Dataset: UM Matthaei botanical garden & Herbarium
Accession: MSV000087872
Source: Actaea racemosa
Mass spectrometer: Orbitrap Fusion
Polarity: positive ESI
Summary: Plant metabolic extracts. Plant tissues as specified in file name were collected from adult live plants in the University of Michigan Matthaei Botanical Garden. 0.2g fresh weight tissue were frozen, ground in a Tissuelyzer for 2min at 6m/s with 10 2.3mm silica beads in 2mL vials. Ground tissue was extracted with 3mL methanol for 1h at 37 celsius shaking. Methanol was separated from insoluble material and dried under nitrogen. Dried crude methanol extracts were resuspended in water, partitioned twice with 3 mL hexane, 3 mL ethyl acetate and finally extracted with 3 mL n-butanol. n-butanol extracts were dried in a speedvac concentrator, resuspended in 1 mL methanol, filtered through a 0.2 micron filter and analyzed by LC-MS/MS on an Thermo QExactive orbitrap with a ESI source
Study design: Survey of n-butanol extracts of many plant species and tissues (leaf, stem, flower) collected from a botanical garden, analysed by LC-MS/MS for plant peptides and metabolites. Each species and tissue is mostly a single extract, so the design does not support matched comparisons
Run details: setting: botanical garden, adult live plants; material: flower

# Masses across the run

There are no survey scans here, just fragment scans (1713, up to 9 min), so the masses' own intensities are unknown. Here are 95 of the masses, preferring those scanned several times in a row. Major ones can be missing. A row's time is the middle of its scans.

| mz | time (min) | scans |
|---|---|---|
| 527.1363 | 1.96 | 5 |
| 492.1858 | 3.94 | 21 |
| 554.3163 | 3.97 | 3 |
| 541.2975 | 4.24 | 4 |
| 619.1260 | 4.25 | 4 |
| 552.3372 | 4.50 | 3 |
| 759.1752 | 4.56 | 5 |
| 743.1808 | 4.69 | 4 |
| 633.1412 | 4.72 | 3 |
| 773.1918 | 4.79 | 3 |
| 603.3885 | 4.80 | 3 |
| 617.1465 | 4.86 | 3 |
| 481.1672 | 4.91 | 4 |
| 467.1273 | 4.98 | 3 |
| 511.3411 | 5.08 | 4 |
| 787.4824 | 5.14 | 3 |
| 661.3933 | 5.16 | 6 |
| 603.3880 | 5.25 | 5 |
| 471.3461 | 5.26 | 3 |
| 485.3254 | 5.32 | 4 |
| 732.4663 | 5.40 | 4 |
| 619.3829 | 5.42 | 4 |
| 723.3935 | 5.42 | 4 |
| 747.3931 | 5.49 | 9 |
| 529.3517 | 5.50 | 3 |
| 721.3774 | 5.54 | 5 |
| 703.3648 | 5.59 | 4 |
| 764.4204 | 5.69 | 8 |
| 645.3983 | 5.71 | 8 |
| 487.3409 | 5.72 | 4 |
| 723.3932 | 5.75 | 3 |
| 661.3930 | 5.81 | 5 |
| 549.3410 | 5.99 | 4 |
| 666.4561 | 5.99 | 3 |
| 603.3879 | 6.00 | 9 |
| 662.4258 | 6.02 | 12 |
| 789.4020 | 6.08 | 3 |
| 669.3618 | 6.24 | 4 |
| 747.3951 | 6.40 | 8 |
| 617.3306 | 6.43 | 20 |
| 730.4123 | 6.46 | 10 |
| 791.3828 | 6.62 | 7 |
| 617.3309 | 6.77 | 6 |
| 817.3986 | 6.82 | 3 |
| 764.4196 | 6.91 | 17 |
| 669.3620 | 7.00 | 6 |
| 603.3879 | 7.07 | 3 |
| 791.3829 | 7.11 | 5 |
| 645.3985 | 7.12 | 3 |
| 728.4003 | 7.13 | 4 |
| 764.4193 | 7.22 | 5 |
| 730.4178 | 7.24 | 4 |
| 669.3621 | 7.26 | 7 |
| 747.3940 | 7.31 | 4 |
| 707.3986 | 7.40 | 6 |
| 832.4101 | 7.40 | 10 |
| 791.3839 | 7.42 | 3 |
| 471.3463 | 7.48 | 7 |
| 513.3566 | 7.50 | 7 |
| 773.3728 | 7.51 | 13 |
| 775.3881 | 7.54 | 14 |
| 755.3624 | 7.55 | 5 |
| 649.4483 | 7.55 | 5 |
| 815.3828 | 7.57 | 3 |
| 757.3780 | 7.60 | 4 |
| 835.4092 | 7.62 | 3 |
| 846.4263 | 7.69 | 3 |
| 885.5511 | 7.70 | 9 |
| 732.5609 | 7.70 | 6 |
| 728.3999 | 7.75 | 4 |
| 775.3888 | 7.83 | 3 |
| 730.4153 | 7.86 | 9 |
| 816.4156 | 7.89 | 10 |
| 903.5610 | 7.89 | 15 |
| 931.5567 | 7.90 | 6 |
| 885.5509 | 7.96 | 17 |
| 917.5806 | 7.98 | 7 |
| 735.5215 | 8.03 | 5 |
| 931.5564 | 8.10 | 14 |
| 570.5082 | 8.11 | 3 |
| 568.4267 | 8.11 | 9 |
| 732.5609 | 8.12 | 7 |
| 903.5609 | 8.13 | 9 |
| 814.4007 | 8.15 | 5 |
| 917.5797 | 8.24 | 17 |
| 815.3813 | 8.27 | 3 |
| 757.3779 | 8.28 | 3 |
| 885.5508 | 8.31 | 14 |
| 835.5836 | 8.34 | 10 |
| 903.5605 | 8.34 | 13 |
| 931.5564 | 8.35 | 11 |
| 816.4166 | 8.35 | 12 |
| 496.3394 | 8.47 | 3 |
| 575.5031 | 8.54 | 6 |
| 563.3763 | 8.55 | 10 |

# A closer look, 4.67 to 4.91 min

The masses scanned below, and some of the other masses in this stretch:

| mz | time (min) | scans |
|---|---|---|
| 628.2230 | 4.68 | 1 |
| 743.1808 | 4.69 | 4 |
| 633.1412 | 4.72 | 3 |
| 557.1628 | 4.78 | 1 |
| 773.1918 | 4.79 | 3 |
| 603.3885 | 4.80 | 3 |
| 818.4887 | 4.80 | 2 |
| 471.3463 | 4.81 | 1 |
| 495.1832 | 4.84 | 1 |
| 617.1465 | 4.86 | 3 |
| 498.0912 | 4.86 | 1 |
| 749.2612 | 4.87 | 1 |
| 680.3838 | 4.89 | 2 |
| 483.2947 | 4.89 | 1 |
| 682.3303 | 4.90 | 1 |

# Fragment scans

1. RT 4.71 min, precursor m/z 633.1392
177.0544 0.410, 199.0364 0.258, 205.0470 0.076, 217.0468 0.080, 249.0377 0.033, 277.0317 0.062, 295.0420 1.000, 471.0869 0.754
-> Ion C27H30NaO16+, likely [M+Na]+ of C27H30O16; structure open.
Peak formulas, by exact mass:
177.0544: C10H9O3+
199.0364: C10H8NaO3+
205.0470: C9H10NaO4+
217.0468: C10H10NaO4+
277.0317: C11H10NaO7+
295.0420: C11H12NaO8+

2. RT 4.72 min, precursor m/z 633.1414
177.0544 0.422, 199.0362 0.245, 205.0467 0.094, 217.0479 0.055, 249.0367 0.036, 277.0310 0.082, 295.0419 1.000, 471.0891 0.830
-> Ion C27H30NaO16+, likely [M+Na]+ of C27H30O16; structure open.
Peak formulas, by exact mass:
177.0544: C10H9O3+
199.0362: C10H8NaO3+
205.0467: C9H10NaO4+
217.0479: C10H10NaO4+
277.0310: C11H10NaO7+
295.0419: C11H12NaO8+
471.0891: C21H20NaO11+

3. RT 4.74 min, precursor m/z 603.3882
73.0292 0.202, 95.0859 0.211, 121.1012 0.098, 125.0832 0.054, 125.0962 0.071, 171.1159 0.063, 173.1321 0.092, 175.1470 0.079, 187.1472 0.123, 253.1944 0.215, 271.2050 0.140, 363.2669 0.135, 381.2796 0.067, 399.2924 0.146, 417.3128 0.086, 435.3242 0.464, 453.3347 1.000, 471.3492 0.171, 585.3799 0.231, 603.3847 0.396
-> Ion formula C35H55O8+; adduct and structure open.
Peak formulas, by exact mass:
73.0292: C3H5O2+
95.0859: C7H11+
125.0962: C8H13O+
173.1321: C13H17+
253.1944: C19H25+
271.2050: C19H27O+
363.2669: C26H35O+
381.2796: C26H37O2+
435.3242: C30H43O2+
453.3347: C30H45O3+
471.3492: C30H47O4+
585.3799: C35H53O7+ (H2O lost)
603.3847: C35H55O8+ precursor

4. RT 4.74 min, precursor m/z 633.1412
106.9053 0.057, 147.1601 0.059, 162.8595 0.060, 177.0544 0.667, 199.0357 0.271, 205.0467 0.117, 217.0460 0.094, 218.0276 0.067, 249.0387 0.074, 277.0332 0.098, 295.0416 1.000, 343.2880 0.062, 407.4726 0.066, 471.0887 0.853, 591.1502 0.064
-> Ion C27H30NaO16+, likely [M+Na]+ of C27H30O16; structure open.
Peak formulas, by exact mass:
177.0544: C10H9O3+
205.0467: C9H10NaO4+
249.0387: C12H9O6+
295.0416: C11H12NaO8+
471.0887: C21H20NaO11+

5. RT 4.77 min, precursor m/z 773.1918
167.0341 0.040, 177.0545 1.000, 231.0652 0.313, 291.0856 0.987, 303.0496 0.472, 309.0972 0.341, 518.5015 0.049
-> Ion C36H37O19+, likely [M+H]+ of C36H36O19; structure open. Class: Flavonoids.
Chance of each structure for C36H36O19 [M+H]+:
COc1cc(C=CC(=O)OC2C(OCC3OC(Oc4c(-c5ccc(O)c(O)c5)oc5cc(O)cc(O)c5c4=O)C(O)C(O)C3O)OCC(O)C2O)ccc1O 16%
COc1cc(C=CC(=O)OCC2(O)COC(OC3C(Oc4c(-c5ccc(O)c(O)c5)oc5cc(O)cc(O)c5c4=O)OC(CO)C(O)C3O)C2O)ccc1O (in silico) 4%
not listed 80%
Peak formulas, by exact mass:
167.0341: C8H7O4+
177.0545: C10H9O3+
231.0652: C13H11O4+
291.0856: C15H15O6+
303.0496: C15H11O7+
309.0972: C15H17O7+

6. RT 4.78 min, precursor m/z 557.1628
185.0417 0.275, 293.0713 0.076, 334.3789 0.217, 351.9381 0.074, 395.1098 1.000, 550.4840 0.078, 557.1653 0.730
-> Ion formula probably C26H30NaO12+.
Chance of each structure for C26H30O12 [M+Na]+:
COc1cc(CC2C(=O)OCC2C(=O)c2ccc(OC3OC(CO)C(O)C(O)C3O)c(OC)c2)ccc1O 16%
not listed 84%
Peak formulas, by exact mass:
185.0417: C6H10NaO5+
293.0713: C7H17O12+
395.1098: C20H20NaO7+
557.1653: C26H30NaO12+ precursor

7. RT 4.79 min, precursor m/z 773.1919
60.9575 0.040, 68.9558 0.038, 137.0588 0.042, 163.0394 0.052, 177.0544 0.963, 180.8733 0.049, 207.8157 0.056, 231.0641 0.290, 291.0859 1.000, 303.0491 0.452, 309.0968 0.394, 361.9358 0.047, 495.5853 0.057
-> Ion C36H37O19+, likely [M+H]+ of C36H36O19; structure open. Class: Flavonoids.
Chance of each structure for C36H36O19 [M+H]+:
COc1cc(C=CC(=O)OC2C(OCC3OC(Oc4c(-c5ccc(O)c(O)c5)oc5cc(O)cc(O)c5c4=O)C(O)C(O)C3O)OCC(O)C2O)ccc1O 16%
COc1cc(C=CC(=O)OCC2(O)COC(OC3C(Oc4c(-c5ccc(O)c(O)c5)oc5cc(O)cc(O)c5c4=O)OC(CO)C(O)C3O)C2O)ccc1O (in silico) 4%
not listed 80%
Peak formulas, by exact mass:
163.0394: C9H7O3+
177.0544: C10H9O3+
291.0859: C15H15O6+
303.0491: C15H11O7+
309.0968: C15H17O7+

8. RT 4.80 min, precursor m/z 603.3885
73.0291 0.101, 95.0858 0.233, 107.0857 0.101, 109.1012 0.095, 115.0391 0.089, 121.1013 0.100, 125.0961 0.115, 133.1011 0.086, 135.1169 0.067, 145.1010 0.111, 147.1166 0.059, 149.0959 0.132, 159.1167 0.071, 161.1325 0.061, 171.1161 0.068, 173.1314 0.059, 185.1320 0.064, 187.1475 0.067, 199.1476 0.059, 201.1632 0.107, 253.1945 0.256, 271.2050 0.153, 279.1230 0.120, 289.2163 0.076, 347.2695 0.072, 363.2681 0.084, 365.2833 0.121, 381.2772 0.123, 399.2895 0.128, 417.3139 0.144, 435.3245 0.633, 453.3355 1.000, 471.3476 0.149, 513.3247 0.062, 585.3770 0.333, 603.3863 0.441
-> Ion formula C35H55O8+; adduct and structure open.
Peak formulas, by exact mass:
73.0291: C3H5O2+
95.0858: C7H11+
107.0857: C8H11+
109.1012: C8H13+
115.0391: C5H7O3+
125.0961: C8H13O+
133.1011: C10H13+
135.1169: C10H15+
145.1010: C11H13+
147.1166: C11H15+
149.0959: C10H13O+
161.1325: C12H17+
171.1161: C13H15+
185.1320: C14H17+
199.1476: C15H19+
201.1632: C15H21+
253.1945: C19H25+
271.2050: C19H27O+
279.1230: C15H19O5+
289.2163: C19H29O2+
363.2681: C26H35O+
365.2833: C26H37O+
381.2772: C26H37O2+
399.2895: C26H39O3+
435.3245: C30H43O2+
453.3355: C30H45O3+
471.3476: C30H47O4+
585.3770: C35H53O7+ (H2O lost)
603.3863: C35H55O8+ precursor

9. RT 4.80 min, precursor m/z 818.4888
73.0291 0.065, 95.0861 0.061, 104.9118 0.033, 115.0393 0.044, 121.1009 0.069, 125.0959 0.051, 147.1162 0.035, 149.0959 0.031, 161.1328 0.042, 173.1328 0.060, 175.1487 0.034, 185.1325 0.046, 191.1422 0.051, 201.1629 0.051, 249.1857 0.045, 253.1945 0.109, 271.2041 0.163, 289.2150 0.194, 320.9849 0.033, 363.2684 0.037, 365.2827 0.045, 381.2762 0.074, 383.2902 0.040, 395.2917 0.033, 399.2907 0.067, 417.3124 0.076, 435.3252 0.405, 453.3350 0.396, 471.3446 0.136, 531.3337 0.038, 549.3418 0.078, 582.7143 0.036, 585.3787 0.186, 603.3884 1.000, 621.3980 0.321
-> Ion C41H72NO15+, likely [M+NH4]+ of C41H68O15; structure open.

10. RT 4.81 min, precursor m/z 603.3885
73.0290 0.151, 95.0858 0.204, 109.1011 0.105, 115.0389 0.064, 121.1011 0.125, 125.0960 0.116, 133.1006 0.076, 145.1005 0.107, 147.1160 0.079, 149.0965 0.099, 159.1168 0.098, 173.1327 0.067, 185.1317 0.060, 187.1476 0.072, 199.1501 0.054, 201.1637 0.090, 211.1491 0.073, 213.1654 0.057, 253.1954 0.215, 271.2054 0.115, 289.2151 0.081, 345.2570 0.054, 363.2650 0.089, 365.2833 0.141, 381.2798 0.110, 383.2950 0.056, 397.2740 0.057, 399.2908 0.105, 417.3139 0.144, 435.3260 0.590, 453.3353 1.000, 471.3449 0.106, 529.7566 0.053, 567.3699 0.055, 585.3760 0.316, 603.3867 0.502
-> Ion C35H55O8+, likely [M+H]+ of C35H54O8; structure open.
Peak formulas, by exact mass:
73.0290: C3H5O2+
95.0858: C7H11+
109.1011: C8H13+
115.0389: C5H7O3+
125.0960: C8H13O+
133.1006: C10H13+
145.1005: C11H13+
147.1160: C11H15+
149.0965: C10H13O+
173.1327: C13H17+
185.1317: C14H17+
201.1637: C15H21+
211.1491: C16H19+
253.1954: C19H25+
271.2054: C19H27O+
289.2151: C19H29O2+
365.2833: C26H37O+
381.2798: C26H37O2+
383.2950: C26H39O2+
397.2740: C26H37O3+
399.2908: C26H39O3+
435.3260: C30H43O2+
453.3353: C30H45O3+
471.3449: C30H47O4+
567.3699: C35H51O6+ (2 H2O lost)
603.3867: C35H55O8+ precursor

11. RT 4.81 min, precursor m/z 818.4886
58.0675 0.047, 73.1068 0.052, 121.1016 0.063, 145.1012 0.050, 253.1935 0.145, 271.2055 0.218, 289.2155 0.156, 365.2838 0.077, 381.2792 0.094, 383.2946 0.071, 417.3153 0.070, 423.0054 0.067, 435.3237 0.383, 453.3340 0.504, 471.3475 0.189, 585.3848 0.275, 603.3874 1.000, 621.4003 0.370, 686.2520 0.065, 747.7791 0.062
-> Ion C41H72NO15+, likely [M+NH4]+ of C41H68O15; structure open.

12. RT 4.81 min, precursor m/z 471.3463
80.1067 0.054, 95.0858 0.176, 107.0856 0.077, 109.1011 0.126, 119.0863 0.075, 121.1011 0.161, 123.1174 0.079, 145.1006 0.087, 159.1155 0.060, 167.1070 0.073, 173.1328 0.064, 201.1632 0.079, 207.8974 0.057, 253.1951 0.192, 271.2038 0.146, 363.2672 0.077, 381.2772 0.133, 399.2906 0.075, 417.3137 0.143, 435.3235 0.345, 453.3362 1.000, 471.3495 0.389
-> Ion formula C30H47O4+; adduct and structure open.
Peak formulas, by exact mass:
95.0858: C7H11+
107.0856: C8H11+
109.1011: C8H13+
119.0863: C9H11+
123.1174: C9H15+
145.1006: C11H13+
167.1070: C10H15O2+
173.1328: C13H17+
201.1632: C15H21+
253.1951: C19H25+
381.2772: C26H37O2+ (C4H10O2 lost)
399.2906: C26H39O3+ (C4H8O lost)
417.3137: C30H41O+ (3 H2O lost)
453.3362: C30H45O3+ (H2O lost)
471.3495: C30H47O4+ precursor

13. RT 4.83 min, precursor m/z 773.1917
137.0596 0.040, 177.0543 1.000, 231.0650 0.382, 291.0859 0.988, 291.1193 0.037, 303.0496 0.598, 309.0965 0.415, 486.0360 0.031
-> Ion C36H37O19+, likely [M+H]+ of C36H36O19; structure open. Class: Flavonoids.
Chance of each structure for C36H36O19 [M+H]+:
COc1cc(C=CC(=O)OC2C(OCC3OC(Oc4c(-c5ccc(O)c(O)c5)oc5cc(O)cc(O)c5c4=O)C(O)C(O)C3O)OCC(O)C2O)ccc1O 16%
COc1cc(C=CC(=O)OCC2(O)COC(OC3C(Oc4c(-c5ccc(O)c(O)c5)oc5cc(O)cc(O)c5c4=O)OC(CO)C(O)C3O)C2O)ccc1O (in silico) 4%
not listed 80%
Peak formulas, by exact mass:
177.0543: C10H9O3+
231.0650: C13H11O4+
291.0859: C15H15O6+
303.0496: C15H11O7+
309.0965: C15H17O7+

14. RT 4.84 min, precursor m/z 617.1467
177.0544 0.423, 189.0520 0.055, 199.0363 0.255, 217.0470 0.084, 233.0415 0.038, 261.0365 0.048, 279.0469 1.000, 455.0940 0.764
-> Ion C27H30NaO15+, likely [M+Na]+ of C27H30O15; structure open.
Peak formulas, by exact mass:
177.0544: C10H9O3+
189.0520: C9H10NaO3+
199.0363: C10H8NaO3+
217.0470: C10H10NaO4+
261.0365: C11H10NaO6+
279.0469: C11H12NaO7+
455.0940: C21H20NaO10+

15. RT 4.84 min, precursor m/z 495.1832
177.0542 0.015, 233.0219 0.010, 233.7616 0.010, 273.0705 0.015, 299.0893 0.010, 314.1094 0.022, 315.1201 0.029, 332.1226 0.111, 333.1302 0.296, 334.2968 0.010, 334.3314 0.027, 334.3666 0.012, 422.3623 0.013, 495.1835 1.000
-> Ion formula probably C22H32NaO11+.
Peak formulas, by exact mass:
177.0542: C10H9O3+
315.1201: C16H20NaO5+
332.1226: C16H21NaO6+•
333.1302: C16H22NaO6+
495.1835: C22H32NaO11+ precursor

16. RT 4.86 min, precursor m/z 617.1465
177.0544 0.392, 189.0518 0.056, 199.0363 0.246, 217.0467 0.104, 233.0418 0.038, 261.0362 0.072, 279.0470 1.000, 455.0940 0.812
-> Ion C27H30NaO15+, likely [M+Na]+ of C27H30O15; structure open.
Peak formulas, by exact mass:
177.0544: C10H9O3+
189.0518: C9H10NaO3+
199.0363: C10H8NaO3+
217.0467: C10H10NaO4+
261.0362: C11H10NaO6+
279.0470: C11H12NaO7+
455.0940: C21H20NaO10+

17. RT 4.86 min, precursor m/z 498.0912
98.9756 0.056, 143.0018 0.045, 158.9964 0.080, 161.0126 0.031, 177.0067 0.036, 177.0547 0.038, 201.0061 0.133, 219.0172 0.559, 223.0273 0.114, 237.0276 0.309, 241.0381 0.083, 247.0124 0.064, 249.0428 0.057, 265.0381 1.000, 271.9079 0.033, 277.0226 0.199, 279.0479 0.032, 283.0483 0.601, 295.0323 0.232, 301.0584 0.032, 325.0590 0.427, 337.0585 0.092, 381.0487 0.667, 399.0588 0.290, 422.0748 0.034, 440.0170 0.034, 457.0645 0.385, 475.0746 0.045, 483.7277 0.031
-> Tentative formulas, best first: C17H24NO14S+ 0.16. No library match.

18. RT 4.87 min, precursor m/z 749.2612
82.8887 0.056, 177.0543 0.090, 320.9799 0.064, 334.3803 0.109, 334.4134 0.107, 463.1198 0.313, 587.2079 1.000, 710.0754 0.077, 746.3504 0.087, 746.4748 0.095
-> Precursor loses C6H10O5 to 587.2079. Tentative formulas, best first: C29H50O20P+ 0.09. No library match.

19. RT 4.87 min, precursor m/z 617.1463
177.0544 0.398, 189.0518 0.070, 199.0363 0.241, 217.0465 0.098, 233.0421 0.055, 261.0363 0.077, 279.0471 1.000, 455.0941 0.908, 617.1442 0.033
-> Ion C27H30NaO15+, likely [M+Na]+ of C27H30O15; structure open.
Peak formulas, by exact mass:
177.0544: C10H9O3+
189.0518: C9H10NaO3+
199.0363: C10H8NaO3+
217.0465: C10H10NaO4+
233.0421: C10H10NaO5+
261.0363: C11H10NaO6+
279.0471: C11H12NaO7+
455.0941: C21H20NaO10+
617.1442: C27H30NaO15+ precursor

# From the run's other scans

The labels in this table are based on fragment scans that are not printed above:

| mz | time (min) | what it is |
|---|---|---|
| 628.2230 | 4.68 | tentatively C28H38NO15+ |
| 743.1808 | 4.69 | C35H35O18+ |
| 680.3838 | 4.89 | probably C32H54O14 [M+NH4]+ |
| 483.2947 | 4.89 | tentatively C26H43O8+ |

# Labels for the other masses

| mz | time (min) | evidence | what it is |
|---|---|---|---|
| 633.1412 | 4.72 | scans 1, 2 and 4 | probably C27H30O16 [M+Na]+ |
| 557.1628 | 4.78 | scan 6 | tentatively C26H30NaO12+ |
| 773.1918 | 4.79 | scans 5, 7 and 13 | probably C36H36O19 [M+H]+ |
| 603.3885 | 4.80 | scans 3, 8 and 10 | probably C35H54O8 [M+H]+ |
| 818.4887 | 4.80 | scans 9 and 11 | probably C41H68O15 [M+NH4]+ |
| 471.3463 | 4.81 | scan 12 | C30H47O4+ |
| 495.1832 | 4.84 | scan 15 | tentatively C22H32NaO11+ |
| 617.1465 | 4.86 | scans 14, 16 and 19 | probably C27H30O15 [M+Na]+ |
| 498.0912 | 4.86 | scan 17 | unknown |
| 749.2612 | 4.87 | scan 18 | unknown |
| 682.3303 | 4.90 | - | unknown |